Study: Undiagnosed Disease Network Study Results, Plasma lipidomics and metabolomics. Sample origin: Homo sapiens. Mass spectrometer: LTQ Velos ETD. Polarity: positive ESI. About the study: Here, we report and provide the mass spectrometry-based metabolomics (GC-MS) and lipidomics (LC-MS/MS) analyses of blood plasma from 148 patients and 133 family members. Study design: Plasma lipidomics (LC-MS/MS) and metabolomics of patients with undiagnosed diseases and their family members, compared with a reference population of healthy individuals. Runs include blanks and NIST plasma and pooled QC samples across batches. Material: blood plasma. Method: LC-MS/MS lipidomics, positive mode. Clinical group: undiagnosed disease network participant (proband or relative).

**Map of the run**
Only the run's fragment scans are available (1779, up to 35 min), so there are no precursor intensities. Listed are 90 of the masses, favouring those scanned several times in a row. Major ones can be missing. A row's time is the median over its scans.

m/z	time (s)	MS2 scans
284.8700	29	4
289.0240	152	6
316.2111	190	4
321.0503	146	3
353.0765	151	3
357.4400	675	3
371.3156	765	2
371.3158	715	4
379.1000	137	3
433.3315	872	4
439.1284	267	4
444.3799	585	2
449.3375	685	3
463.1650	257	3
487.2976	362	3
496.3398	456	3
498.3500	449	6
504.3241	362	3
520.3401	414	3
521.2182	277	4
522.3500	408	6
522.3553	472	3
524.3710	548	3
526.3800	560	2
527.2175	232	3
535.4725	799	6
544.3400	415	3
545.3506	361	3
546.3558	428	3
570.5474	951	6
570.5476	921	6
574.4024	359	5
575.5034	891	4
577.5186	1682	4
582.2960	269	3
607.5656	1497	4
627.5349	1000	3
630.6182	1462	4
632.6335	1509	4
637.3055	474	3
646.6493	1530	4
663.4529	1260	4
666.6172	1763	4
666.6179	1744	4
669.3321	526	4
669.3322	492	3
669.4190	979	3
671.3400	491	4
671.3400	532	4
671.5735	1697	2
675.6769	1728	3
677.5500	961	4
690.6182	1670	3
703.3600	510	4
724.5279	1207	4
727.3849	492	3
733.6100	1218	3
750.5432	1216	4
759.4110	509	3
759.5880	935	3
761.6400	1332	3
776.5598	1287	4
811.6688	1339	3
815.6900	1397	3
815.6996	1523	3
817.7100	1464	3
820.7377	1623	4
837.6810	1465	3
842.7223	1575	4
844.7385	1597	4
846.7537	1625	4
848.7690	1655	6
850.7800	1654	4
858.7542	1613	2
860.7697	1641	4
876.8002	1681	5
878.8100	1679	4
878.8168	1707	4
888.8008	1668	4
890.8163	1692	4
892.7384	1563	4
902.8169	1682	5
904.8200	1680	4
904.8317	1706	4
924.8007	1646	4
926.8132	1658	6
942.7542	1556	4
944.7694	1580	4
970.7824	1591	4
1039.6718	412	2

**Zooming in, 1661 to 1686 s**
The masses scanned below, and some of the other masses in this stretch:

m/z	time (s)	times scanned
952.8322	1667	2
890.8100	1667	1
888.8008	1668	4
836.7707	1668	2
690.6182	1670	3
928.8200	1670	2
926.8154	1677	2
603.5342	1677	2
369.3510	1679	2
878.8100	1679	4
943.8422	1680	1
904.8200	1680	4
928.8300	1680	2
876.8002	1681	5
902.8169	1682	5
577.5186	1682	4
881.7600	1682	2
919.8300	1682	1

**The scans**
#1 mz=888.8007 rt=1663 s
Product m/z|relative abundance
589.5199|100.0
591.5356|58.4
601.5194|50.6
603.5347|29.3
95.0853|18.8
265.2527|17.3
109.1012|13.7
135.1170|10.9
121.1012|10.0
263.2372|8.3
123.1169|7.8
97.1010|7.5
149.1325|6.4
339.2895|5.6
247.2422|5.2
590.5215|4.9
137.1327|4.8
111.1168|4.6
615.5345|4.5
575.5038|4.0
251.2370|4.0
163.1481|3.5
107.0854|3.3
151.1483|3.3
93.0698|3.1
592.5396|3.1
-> [M+NH4]+ of TG 53:3, C56H102O6 (rule-based lipid annotation). Only the total of carbons and double bonds is known.
Peaks: m/z 95.0853 C7H11+; m/z 97.1010 C7H13+; m/z 109.1012 C8H13+; m/z 111.1168 C8H15+; m/z 121.1012 C9H13+; m/z 123.1169 C9H15+; m/z 135.1170 C10H15+; m/z 137.1327 C10H17+; m/z 149.1325 C11H17+; m/z 247.2422 C18H31+; m/z 263.2372 C18H31O+; m/z 265.2527 C18H33O+; m/z 339.2895 C21H39O3+; m/z 575.5038 C37H67O4+; m/z 589.5199 C38H69O4+; m/z 591.5356 C38H71O4+; m/z 601.5194 C39H69O4+; m/z 603.5347 C39H71O4+; m/z 615.5345 C40H71O4+

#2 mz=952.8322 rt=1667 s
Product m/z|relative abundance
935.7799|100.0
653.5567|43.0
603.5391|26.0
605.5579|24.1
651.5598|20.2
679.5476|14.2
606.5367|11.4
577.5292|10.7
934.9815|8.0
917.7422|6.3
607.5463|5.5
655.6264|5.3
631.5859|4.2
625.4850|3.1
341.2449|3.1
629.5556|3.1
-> The ion is C61H110NO6+.

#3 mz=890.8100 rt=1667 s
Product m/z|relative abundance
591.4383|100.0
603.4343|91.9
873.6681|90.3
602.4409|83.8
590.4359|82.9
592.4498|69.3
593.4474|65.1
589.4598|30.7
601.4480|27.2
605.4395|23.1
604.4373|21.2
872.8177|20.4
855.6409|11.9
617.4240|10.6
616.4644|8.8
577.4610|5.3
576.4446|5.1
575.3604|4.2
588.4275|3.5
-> Ion formula probably C56H106NO6+. What was isolated is the M+2 isotope of that ion.

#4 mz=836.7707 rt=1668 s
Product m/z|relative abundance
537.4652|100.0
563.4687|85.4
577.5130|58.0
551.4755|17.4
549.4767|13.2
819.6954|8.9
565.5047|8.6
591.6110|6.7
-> The ion is C52H102NO6+. Some main peaks are unassigned, so the spectrum may be mixed.

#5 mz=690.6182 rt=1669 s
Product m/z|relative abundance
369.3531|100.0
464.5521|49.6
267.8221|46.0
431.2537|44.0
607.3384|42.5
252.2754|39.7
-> Level 3: CE 20:4 | C47H76O2 | [M+NH4]+. Double-bond position and branching are not determined.
Peaks: m/z 369.3531 C27H45+

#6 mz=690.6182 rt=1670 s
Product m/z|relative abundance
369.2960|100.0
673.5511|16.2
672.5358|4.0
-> Ion formula probably C47H80NO2+. This scan alone may not settle the call. Some main peaks are unassigned, so the spectrum may be mixed.

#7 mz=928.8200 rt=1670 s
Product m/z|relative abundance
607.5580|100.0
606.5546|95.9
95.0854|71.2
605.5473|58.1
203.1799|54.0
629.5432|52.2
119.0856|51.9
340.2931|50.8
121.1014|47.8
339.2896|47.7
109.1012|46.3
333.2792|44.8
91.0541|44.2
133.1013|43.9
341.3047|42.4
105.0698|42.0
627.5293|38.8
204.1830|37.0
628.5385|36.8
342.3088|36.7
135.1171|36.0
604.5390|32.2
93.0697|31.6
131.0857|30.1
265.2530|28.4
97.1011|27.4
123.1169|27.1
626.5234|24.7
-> The ion is C59H108NO6+. Class: Glycerolipids. What was isolated is the M+2 isotope of that ion.

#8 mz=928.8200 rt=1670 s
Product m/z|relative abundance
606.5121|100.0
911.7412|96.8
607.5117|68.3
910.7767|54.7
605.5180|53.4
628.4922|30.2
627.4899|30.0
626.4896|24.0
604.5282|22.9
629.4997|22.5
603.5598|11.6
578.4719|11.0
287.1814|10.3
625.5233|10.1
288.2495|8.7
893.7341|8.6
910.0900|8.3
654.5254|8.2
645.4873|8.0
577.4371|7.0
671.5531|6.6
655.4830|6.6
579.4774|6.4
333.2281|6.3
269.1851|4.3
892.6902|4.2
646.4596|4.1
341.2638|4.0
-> Ion formula probably C59H108NO6+. What was isolated is the M+2 isotope of that ion.

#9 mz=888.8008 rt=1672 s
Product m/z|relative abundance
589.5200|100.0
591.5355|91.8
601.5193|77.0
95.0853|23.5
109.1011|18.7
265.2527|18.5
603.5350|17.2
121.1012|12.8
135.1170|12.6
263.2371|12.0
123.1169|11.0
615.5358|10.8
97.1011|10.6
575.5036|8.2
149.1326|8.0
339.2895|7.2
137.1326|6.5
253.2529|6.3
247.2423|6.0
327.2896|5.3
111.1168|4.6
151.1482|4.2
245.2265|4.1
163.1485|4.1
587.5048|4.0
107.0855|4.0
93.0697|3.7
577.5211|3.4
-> [M+NH4]+ of TG 53:3, C56H102O6 (rule-based lipid annotation). Sum composition; the individual chains are not resolved.
Peaks: m/z 95.0853 C7H11+; m/z 97.1011 C7H13+; m/z 109.1011 C8H13+; m/z 111.1168 C8H15+; m/z 121.1012 C9H13+; m/z 123.1169 C9H15+; m/z 135.1170 C10H15+; m/z 137.1326 C10H17+; m/z 149.1326 C11H17+; m/z 151.1482 C11H19+; m/z 163.1485 C12H19+; m/z 245.2265 C18H29+; m/z 247.2423 C18H31+; m/z 253.2529 C17H33O+; m/z 263.2371 C18H31O+; m/z 265.2527 C18H33O+; m/z 327.2896 C20H39O3+; m/z 339.2895 C21H39O3+; m/z 575.5036 C37H67O4+; m/z 589.5200 C38H69O4+; m/z 591.5355 C38H71O4+; m/z 601.5193 C39H69O4+; m/z 603.5350 C39H71O4+; m/z 615.5358 C40H71O4+

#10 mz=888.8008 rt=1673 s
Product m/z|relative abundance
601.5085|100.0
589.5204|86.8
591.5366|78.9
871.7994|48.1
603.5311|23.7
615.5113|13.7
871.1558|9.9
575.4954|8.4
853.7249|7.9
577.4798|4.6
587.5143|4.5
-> The ion is C56H106NO6+.
Peaks: m/z 589.5204 C38H69O4+; m/z 591.5366 C38H71O4+; m/z 601.5085 C38H67NO4+•; m/z 871.7994 C56H105NO5+•

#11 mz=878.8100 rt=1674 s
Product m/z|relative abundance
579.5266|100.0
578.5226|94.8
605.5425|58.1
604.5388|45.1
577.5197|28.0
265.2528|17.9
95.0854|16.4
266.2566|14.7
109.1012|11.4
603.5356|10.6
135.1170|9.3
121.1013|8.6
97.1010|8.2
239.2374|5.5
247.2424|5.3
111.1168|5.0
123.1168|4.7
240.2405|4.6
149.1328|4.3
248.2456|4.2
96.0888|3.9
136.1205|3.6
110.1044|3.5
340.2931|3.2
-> Small ions: 135.1170 C10H15+, 121.1013 C9H13+, 111.1168 C8H15+, 109.1012 C8H13+, 97.1010 C7H13+, 95.0854 C7H11+.

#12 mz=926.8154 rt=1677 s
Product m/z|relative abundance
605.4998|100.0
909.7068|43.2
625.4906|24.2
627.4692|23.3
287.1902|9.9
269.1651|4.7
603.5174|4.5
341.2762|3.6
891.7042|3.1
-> Ion formula probably C59H108NO6+.
Peaks: m/z 605.4998 C37H67NO5+•

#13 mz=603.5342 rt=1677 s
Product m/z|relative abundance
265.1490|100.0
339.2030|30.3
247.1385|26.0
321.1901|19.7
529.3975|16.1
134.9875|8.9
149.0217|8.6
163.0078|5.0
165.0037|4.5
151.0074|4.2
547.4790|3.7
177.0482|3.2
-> The ion is C39H71O4+. This scan alone may not settle the call. Some main peaks are unassigned, so the spectrum may be mixed.

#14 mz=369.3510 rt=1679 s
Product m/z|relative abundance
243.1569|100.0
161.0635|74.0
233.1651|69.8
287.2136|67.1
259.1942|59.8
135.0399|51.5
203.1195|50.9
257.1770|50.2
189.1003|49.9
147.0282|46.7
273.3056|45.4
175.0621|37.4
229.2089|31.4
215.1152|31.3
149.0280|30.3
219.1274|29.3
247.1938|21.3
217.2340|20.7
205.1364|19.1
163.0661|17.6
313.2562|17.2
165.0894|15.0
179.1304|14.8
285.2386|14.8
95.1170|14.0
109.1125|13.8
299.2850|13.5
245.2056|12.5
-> The ion is C27H45+. This scan alone may not settle the call. Some main peaks are unassigned, so the spectrum may be mixed.

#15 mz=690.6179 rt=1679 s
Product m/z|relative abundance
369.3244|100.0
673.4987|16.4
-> Ion formula probably C47H80NO2+. This scan alone may not settle the call. Some main peaks are unassigned, so the spectrum may be mixed.

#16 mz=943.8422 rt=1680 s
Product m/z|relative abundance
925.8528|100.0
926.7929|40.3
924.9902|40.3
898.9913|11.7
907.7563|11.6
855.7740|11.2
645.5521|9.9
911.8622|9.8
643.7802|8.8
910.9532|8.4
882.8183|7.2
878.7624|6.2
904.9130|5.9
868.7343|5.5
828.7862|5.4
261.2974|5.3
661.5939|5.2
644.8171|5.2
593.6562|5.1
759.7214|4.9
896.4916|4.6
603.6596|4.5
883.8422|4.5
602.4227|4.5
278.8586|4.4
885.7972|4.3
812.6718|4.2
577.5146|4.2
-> Ion formula probably C59H111N2O6+. Another ion of the same compound would help confirm this. Some main peaks are unassigned, so the spectrum may be mixed.

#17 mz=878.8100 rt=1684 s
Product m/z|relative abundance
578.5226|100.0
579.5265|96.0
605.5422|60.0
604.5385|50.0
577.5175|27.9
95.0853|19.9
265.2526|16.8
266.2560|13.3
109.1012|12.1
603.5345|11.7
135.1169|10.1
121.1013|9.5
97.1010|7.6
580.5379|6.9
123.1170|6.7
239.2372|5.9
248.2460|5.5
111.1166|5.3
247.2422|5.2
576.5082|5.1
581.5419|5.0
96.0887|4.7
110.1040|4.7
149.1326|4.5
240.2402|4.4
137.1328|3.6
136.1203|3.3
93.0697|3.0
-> Ion formula probably C55H106NO6+. What was isolated is the M+2 isotope of that ion.

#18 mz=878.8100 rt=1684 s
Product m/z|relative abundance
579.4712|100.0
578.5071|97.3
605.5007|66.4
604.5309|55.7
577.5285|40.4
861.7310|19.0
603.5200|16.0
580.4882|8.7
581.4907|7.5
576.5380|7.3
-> Ion formula probably C55H106NO6+. What was isolated is the M+2 isotope of that ion.

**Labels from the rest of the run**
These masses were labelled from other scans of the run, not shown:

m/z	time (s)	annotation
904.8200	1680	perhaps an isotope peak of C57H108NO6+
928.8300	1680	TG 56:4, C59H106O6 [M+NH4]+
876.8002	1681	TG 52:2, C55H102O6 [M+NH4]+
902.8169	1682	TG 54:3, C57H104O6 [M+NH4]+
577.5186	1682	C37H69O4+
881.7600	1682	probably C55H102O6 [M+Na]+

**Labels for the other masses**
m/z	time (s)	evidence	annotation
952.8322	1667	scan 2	probably C61H110NO6+
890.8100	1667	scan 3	perhaps an isotope peak of C56H106NO6+
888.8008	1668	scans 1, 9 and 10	TG 53:3, C56H102O6 [M+NH4]+
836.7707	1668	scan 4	probably C52H102NO6+ (the spectrum may be mixed)
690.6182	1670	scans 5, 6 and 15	CE 20:4, C47H76O2 [M+NH4]+
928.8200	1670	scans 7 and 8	perhaps an isotope peak of C59H108NO6+
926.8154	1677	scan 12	tentatively C59H108NO6+
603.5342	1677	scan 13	probably C39H71O4+ (the spectrum may be mixed)
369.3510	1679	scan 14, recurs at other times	probably C27H45+ (the spectrum may be mixed) (perhaps background, or a peak's tail)
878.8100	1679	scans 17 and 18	perhaps an isotope peak of C55H106NO6+
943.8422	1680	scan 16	tentatively C59H111N2O6+ (the spectrum may be mixed)
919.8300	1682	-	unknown